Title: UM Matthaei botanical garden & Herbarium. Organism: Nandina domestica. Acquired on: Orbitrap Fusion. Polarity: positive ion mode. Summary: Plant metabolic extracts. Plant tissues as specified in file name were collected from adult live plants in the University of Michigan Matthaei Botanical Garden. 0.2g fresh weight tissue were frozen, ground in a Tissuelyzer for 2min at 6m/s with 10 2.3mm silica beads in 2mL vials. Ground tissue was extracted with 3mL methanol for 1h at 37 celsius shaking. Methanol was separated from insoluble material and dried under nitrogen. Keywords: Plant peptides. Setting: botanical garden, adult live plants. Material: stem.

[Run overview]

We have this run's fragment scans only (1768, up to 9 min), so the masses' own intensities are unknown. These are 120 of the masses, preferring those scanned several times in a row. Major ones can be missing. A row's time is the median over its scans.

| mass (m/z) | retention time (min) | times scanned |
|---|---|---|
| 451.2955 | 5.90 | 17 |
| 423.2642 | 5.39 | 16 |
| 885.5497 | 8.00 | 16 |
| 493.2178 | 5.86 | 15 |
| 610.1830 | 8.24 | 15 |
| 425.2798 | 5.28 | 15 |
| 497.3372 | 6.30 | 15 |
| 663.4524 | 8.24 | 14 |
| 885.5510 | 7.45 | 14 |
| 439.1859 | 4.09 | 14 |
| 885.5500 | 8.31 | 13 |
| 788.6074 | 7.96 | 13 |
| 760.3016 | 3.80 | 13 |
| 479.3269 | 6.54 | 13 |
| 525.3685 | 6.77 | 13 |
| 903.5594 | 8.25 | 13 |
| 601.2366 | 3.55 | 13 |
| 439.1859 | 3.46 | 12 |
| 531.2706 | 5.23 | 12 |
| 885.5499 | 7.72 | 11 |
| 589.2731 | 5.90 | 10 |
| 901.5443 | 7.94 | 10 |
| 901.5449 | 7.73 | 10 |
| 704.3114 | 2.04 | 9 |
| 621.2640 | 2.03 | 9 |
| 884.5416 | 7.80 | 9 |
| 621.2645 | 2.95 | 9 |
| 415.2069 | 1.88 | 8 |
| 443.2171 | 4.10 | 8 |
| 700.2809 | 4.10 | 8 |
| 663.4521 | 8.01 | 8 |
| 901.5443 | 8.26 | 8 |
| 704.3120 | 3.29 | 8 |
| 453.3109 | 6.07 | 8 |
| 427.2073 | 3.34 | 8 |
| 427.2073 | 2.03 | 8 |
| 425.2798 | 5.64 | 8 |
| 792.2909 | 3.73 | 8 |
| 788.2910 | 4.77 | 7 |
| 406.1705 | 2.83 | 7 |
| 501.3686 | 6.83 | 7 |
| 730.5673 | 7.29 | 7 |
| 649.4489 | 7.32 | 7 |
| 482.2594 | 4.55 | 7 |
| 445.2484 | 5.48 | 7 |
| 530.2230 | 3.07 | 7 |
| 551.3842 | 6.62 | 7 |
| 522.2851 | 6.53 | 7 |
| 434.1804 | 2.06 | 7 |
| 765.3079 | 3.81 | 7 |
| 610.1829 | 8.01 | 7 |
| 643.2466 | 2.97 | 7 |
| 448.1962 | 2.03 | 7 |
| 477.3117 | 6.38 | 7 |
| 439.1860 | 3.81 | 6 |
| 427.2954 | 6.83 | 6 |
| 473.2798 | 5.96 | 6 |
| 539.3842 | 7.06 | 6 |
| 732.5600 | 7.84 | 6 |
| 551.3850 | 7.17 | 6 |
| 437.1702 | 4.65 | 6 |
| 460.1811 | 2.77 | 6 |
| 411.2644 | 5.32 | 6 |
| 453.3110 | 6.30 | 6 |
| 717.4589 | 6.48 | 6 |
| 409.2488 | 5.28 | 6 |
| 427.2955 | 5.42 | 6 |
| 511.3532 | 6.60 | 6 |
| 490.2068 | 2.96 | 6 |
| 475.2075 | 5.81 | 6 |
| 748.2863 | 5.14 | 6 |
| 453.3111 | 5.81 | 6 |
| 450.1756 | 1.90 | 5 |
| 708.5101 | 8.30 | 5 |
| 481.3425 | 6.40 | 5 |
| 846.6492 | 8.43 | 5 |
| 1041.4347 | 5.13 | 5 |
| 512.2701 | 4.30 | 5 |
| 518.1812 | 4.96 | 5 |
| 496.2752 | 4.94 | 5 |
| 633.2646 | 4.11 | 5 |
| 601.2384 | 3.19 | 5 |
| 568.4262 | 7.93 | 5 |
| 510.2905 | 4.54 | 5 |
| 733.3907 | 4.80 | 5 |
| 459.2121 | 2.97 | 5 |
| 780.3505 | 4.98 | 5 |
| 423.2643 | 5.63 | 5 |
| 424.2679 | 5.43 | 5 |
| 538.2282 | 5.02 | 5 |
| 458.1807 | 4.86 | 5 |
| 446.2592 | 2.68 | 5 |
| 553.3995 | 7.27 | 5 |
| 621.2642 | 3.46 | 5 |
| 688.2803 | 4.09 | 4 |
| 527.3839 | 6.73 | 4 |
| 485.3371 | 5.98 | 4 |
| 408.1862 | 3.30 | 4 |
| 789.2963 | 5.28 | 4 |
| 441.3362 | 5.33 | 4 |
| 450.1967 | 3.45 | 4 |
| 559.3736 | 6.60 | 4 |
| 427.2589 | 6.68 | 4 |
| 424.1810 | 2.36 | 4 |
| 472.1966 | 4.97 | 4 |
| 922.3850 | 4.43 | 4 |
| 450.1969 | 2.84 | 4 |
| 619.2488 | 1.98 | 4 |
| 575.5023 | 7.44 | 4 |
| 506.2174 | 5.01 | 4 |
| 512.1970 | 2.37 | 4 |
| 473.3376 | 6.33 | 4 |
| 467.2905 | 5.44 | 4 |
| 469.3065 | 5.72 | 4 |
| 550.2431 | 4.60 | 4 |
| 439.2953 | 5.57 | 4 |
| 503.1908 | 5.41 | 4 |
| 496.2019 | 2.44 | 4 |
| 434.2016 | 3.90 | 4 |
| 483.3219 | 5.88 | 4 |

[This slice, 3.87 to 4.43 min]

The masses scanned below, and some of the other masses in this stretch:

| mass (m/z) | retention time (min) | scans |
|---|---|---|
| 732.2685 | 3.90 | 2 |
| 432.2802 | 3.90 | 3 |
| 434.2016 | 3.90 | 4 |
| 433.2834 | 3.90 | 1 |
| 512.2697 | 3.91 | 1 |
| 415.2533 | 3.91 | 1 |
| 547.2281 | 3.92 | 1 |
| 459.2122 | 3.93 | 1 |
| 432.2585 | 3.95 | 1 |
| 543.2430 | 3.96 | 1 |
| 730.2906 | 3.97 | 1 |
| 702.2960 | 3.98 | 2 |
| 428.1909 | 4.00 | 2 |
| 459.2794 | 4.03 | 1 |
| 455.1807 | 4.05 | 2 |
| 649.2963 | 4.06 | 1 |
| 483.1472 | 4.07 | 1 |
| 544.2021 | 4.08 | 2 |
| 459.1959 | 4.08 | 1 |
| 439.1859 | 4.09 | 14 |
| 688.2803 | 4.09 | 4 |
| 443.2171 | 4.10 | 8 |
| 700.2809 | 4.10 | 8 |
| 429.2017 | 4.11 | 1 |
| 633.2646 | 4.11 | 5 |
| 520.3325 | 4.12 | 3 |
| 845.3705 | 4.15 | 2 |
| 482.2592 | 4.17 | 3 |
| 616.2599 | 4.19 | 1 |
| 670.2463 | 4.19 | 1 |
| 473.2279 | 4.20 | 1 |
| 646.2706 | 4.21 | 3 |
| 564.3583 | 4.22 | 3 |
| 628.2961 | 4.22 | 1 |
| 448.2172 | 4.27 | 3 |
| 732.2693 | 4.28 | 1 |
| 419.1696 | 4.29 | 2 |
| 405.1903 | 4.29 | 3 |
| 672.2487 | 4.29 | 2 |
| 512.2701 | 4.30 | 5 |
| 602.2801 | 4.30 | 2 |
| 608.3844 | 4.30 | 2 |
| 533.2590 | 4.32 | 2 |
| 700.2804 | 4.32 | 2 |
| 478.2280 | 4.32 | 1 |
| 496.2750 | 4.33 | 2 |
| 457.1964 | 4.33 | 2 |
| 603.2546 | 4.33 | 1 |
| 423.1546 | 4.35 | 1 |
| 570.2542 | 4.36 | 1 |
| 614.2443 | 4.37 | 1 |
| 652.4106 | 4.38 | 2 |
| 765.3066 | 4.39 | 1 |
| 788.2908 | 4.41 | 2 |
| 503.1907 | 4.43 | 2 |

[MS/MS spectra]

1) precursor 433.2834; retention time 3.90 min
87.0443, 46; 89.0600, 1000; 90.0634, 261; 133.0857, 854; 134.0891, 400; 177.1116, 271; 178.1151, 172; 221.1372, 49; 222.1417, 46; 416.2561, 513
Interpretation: Mass differences fit NH3 to 416.2561. Fragments with one fitting formula: 133.0857 C6H13O3+, 89.0600 C4H9O2+. Possible markers: 133.0857 (polyethylene glycol unit), 89.0600 (polyethylene glycol unit). Candidate ion formulas, none certain: C20H41N4O4S+ 0.47. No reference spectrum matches.

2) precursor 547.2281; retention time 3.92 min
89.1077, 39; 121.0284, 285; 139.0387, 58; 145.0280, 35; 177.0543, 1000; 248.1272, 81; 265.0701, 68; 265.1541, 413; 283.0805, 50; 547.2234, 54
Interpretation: The ion is C27H35N2O10+.

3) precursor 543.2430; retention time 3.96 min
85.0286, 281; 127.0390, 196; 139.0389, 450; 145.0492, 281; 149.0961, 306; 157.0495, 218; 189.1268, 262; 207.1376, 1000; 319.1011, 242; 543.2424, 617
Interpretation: The ion is C26H39O12+.

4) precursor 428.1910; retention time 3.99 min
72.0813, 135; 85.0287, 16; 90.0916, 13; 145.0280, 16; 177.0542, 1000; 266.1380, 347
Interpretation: The ion is C20H30NO9+.

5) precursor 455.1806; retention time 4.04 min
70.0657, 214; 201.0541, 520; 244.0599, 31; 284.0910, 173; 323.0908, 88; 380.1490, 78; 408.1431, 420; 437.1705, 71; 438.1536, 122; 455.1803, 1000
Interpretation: The ion is C24H27N2O7+.

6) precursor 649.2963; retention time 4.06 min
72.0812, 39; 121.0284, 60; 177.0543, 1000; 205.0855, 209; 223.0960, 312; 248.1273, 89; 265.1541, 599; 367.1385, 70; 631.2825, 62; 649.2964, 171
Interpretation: Candidate ion formulas, none certain: C32H45N2O12+ 0.69. The first would be C32H44N2O12 as [M+H]+. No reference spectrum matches.

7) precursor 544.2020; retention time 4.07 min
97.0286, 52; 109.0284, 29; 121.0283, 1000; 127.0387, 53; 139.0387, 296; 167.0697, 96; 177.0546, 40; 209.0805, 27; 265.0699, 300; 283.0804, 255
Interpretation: Ion C24H34NO13+, likely [M+NH4]+ of C24H30O13; structure open.

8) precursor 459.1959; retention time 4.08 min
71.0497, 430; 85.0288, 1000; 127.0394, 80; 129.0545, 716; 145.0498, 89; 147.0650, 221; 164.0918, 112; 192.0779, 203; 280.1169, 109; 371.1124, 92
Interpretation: Ion C20H31N2O10+, likely [M+NH4]+ of C20H27NO10; structure open.
Chance of each structure for C20H27NO10 [M+NH4]+: CC1OC(OC2C(OC(C#N)c3ccccc3)OC(CO)C(O)C2O)C(O)C(O)C1O (in silico): 0.09; Mandelonitrile rutinoside, CC1OC(OCC2OC(OC(C#N)c3ccccc3)C(O)C(O)C2O)C(O)C(O)C1O: 0.08; CC1OC(OCC2OC(Oc3ccc(CC#N)cc3)C(O)C(O)C2O)C(O)C(O)C1O (in silico): 0.04; other: 0.79

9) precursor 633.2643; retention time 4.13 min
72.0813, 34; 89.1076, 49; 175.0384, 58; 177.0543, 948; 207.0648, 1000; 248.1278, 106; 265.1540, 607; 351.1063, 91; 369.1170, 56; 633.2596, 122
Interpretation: Ion C31H41N2O12+, likely [M+H]+ of C31H40N2O12; structure open.

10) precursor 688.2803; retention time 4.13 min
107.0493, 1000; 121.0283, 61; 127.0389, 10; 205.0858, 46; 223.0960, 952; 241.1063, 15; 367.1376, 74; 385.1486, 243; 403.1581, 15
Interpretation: Ion C31H46NO16+, likely [M+NH4]+ of C31H42O16; structure open.

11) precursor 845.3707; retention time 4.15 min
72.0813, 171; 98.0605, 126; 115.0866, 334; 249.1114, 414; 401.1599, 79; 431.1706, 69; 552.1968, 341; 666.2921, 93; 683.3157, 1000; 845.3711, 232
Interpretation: Mass differences fit C6H10O5 to 683.3157. Fragments with one fitting formula: 115.0866 C5H11N2O+, 98.0605 C5H8NO+, 72.0813 C4H10N+. Formula: undetermined. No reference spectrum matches.

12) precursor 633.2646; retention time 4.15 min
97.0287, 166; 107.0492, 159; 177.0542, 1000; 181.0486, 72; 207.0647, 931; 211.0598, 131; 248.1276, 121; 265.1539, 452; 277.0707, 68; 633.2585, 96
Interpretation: Ion C31H41N2O12+, likely [M+H]+ of C31H40N2O12; structure open.

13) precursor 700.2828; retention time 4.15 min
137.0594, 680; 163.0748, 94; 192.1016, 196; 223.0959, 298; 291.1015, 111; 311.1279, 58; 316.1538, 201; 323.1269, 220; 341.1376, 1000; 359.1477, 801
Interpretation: The ion is C32H46NO16+. Class: Lignan glycosides.

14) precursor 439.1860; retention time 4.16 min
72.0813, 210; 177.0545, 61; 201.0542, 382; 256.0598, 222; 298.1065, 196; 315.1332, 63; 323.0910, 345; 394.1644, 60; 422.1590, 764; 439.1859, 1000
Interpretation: Ion formula probably C24H27N2O6+.

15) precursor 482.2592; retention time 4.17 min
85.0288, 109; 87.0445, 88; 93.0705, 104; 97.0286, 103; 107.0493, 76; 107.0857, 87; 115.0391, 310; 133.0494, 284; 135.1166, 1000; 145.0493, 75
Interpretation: Level 3: related to the [M+NH4]+ ion of a known compound, CC(O)C=CC1C(C)CC(OC2OC(COC3OCC(O)(CO)C3O)C(O)C(O)C2O)CC1(C)C, with -C3H6 (-42.0470 Da). That gives C21H36O11 ([M+NH4]+). The scaffold is a hypothesis.

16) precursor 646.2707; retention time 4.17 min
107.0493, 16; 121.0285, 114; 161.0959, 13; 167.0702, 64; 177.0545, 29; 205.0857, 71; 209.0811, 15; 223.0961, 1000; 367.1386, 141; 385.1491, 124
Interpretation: Ion C29H44NO15+, likely [M+NH4]+ of C29H40O15; structure open.

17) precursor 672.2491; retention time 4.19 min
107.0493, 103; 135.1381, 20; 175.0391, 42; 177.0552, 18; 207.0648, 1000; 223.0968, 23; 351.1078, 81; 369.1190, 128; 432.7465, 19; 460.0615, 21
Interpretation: Ion C30H42NO16+, likely [M+NH4]+ of C30H38O16; structure open. Class: Cinnamic acids and derivatives.

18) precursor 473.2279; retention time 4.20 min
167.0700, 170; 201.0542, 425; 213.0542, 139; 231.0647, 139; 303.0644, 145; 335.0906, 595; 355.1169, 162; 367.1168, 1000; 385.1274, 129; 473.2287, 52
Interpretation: Ion formula probably C25H33N2O7+. This scan alone may not settle the call.

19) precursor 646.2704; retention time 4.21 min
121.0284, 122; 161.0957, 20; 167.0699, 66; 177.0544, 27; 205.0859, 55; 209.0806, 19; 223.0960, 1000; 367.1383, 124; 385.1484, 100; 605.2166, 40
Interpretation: Ion C29H44NO15+, likely [M+NH4]+ of C29H40O15; structure open.

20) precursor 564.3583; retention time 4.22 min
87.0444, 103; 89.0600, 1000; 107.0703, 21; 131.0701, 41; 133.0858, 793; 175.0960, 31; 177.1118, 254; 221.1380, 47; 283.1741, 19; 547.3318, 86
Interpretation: C24H50O13, seen as [M+NH4]+. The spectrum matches dodecaethylene glycol, OCCOCCOCCOCCOCCOCCOCCOCCOCCOCCOCCOCCO (MSI level 2).

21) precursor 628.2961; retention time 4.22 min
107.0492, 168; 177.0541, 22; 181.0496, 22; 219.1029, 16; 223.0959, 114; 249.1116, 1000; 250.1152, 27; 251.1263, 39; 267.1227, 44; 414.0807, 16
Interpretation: Ion formula probably C30H46NO13+.

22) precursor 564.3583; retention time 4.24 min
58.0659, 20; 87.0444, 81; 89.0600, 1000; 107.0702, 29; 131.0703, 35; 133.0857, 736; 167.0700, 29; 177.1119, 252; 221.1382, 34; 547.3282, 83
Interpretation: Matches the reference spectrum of dodecaethylene glycol. Formula C24H50O13, ion [M+NH4]+, structure OCCOCCOCCOCCOCCOCCOCCOCCOCCOCCOCCOCCO.

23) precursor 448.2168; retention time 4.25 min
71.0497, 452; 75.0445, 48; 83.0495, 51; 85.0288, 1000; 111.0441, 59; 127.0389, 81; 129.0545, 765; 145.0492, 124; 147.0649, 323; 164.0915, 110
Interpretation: Tentatively CC1OC(OC2C(O)C(CO)OC(OCCc3ccccc3)C2O)C(O)C(O)C1O or a related isomer (C20H30O10, [M+NH4]+). Class: Organooxygen compounds.

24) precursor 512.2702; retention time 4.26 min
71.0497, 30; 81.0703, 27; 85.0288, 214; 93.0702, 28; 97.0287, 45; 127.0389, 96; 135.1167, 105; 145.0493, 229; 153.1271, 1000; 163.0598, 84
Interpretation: Ion C22H42NO12+, likely [M+NH4]+ of C22H38O12; structure open.

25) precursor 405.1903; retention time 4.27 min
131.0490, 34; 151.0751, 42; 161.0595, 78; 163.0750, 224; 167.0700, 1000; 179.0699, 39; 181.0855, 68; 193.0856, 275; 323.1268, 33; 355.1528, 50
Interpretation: The ion is C22H29O7+.

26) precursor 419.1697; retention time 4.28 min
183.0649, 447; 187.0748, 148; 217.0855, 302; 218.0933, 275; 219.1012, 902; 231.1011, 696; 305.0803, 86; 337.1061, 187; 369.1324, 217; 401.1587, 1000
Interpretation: Ion C22H27O8+, likely [M+H]+ of C22H26O8; structure open.

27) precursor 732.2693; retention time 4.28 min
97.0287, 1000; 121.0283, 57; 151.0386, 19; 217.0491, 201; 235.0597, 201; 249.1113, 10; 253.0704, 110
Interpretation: Ion C32H46NO18+, likely [M+NH4]+ of C32H42O18; structure open. Class: Organooxygen compounds.

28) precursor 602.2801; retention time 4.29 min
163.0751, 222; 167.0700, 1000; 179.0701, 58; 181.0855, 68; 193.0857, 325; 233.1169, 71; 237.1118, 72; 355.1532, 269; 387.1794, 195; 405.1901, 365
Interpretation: Tentatively COc1cc(CC(CO)C(COC2OC(CO)C(O)C(O)C2O)Cc2cc(OC)c(O)c(OC)c2)cc(OC)c1O or a related isomer (C28H40O13, [M+NH4]+). Class: Lignan glycosides.
Chance of each structure for C28H40O13 [M+NH4]+: COc1cc(CC(CO)C(COC2OC(CO)C(O)C(O)C2O)Cc2cc(OC)c(O)c(OC)c2)cc(OC)c1O: 0.23; COCC(Cc1cc(OC)c(O)c(OC)c1)C(COC1OC(CO)C(O)C(O)C1O)Cc1cc(O)c(O)c(OC)c1: 0.04; COc1cc(CC(CO)C(CO)Cc2cc(OC)c(OC3OC(CO)C(O)C(O)C3O)c(OC)c2)cc(OC)c1O: 0.03; other: 0.70

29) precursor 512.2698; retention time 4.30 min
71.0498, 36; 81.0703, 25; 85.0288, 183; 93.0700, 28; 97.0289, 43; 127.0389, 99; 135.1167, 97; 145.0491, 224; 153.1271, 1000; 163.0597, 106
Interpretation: Ion C22H42NO12+, likely [M+NH4]+ of C22H38O12; structure open.

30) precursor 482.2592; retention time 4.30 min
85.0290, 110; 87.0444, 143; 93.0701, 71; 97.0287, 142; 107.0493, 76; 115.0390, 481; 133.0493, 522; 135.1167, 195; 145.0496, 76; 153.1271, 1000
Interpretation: Ion C21H40NO11+, likely [M+NH4]+ of C21H36O11; structure open.
Chance of each structure for C21H36O11 [M+NH4]+: C=CC1(C)CCC(C(C)(C)OC2OC(COC3OCC(O)(CO)C3O)C(O)C(O)C2O)O1: 0.13; CC1(C)C2CCC(O)(COC3OC(COC4OCC(O)(CO)C4O)C(O)C(O)C3O)C1C2: 0.04; CC1(C)OC2(C)CCC1CC2OC1OC(COC2OCC(O)(CO)C2O)C(O)C(O)C1O: 0.04; Linalool oxide D 3-[apiosyl-(1->6)-glucoside], C=CC1(C)CCC(OC2OC(COC3OCC(O)(CO)C3O)C(O)C(O)C2O)C(C)(C)O1: 0.04; other: 0.75

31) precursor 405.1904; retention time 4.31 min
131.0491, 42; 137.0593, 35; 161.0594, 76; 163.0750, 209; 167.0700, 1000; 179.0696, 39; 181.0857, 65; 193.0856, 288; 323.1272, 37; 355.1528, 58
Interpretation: The ion is C22H29O7+.

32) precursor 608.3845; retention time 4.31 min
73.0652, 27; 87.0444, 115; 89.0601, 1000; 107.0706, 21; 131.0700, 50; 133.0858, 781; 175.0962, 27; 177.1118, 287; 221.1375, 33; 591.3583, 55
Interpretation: Tentative: HO-PEG13-OH (C26H54O14, [M+NH4]+), OCCOCCOCCOCCOCCOCCOCCOCCOCCOCCOCCOCCOCCO, or a close isomer.

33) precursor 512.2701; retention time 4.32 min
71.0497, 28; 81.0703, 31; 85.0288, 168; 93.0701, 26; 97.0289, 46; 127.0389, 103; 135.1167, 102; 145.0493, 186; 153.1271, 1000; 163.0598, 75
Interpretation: Ion C22H42NO12+, likely [M+NH4]+ of C22H38O12; structure open.

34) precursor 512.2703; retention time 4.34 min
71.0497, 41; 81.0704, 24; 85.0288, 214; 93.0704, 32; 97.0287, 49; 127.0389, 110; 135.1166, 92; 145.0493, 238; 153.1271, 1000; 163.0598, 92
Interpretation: Ion C22H42NO12+, likely [M+NH4]+ of C22H38O12; structure open.

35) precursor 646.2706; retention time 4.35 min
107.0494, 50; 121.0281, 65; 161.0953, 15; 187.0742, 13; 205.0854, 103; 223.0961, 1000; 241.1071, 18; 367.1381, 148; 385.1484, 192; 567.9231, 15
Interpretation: Ion C29H44NO15+, likely [M+NH4]+ of C29H40O15; structure open.

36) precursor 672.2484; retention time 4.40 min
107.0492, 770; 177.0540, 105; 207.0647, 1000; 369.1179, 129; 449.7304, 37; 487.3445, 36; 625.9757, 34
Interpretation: Ion C30H42NO16+, likely [M+NH4]+ of C30H38O16; structure open. Class: Cinnamic acids and derivatives.

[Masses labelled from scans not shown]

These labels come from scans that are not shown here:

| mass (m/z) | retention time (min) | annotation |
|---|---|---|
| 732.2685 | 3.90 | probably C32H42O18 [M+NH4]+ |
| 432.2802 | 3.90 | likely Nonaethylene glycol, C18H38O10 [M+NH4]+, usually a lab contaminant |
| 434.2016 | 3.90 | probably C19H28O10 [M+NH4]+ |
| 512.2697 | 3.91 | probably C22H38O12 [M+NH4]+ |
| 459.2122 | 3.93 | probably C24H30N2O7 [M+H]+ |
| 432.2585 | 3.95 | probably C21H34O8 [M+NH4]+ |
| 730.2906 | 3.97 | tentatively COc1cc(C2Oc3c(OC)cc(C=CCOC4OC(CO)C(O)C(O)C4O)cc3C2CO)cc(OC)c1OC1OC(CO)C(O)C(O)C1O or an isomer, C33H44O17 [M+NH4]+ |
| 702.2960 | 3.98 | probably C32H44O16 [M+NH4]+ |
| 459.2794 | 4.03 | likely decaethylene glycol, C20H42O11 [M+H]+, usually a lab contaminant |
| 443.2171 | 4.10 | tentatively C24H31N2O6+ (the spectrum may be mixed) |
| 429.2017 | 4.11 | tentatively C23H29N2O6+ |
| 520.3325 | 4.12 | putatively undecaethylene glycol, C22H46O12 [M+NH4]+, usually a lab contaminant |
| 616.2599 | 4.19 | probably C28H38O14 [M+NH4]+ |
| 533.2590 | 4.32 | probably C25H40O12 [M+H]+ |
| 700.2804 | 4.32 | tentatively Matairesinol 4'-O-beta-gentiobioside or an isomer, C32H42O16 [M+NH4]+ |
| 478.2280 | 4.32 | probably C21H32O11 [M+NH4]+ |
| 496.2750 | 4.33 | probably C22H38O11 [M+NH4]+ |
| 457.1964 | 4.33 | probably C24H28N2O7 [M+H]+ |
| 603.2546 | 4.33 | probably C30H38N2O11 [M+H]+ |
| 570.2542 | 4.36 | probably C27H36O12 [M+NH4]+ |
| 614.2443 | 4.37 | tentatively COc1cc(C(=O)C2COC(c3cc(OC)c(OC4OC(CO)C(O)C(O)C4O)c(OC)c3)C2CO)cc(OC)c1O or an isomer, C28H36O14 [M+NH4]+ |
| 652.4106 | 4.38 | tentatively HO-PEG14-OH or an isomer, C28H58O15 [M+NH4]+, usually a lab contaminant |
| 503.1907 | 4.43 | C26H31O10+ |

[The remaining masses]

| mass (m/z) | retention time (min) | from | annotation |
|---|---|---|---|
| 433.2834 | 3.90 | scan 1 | unlabelled |
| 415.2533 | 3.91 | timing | probably [M+H]+ of the molecule that gives 432.2802 (likely Nonaethylene glycol), usually a lab contaminant |
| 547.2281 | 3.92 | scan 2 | C27H35N2O10+ |
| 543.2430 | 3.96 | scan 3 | C26H39O12+ |
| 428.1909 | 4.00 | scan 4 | C20H30NO9+ |
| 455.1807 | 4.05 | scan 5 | C24H27N2O7+ |
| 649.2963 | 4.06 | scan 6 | unlabelled |
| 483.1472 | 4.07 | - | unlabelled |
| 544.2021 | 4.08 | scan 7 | probably C24H30O13 [M+NH4]+ |
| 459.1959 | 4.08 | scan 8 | probably C20H27NO10 [M+NH4]+ |
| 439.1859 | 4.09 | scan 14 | tentatively C24H27N2O6+ |
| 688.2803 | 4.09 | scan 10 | probably C31H42O16 [M+NH4]+ |
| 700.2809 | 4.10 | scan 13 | C32H46NO16+ |
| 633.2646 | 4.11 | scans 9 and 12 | probably C31H40N2O12 [M+H]+ |
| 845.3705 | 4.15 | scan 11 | unlabelled |
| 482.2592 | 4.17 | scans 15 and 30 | probably C21H36O11 [M+NH4]+ |
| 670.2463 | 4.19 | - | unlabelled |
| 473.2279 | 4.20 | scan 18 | tentatively C25H33N2O7+ |
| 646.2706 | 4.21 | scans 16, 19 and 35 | probably C29H40O15 [M+NH4]+ |
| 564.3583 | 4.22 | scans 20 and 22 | putatively dodecaethylene glycol, C24H50O13 [M+NH4]+, usually a lab contaminant |
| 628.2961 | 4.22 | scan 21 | tentatively C30H46NO13+ |
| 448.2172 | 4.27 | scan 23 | tentatively CC1OC(OC2C(O)C(CO)OC(OCCc3ccccc3)C2O)C(O)C(O)C1O or an isomer, C20H30O10 [M+NH4]+ |
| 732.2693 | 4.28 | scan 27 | probably C32H42O18 [M+NH4]+ |
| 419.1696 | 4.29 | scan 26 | probably C22H26O8 [M+H]+ |
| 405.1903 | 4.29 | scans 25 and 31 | C22H29O7+ |
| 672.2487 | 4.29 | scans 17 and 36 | probably C30H38O16 [M+NH4]+ |
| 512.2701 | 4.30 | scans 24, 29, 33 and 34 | probably C22H38O12 [M+NH4]+ |
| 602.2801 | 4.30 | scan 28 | tentatively COc1cc(CC(CO)C(COC2OC(CO)C(O)C(O)C2O)Cc2cc(OC)c(O)c(OC)c2)cc(OC)c1O or an isomer, C28H40O13 [M+NH4]+ |
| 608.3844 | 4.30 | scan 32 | tentatively HO-PEG13-OH or an isomer, C26H54O14 [M+NH4]+, usually a lab contaminant |
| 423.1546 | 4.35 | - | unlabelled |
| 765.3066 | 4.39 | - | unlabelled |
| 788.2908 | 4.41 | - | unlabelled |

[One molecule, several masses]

- At 3.90 min, 2 masses probably come from one molecule, likely Nonaethylene glycol (C18H38O10), usually a lab contaminant: 432.2802 [M+NH4]+ and 415.2533 [M+H]+.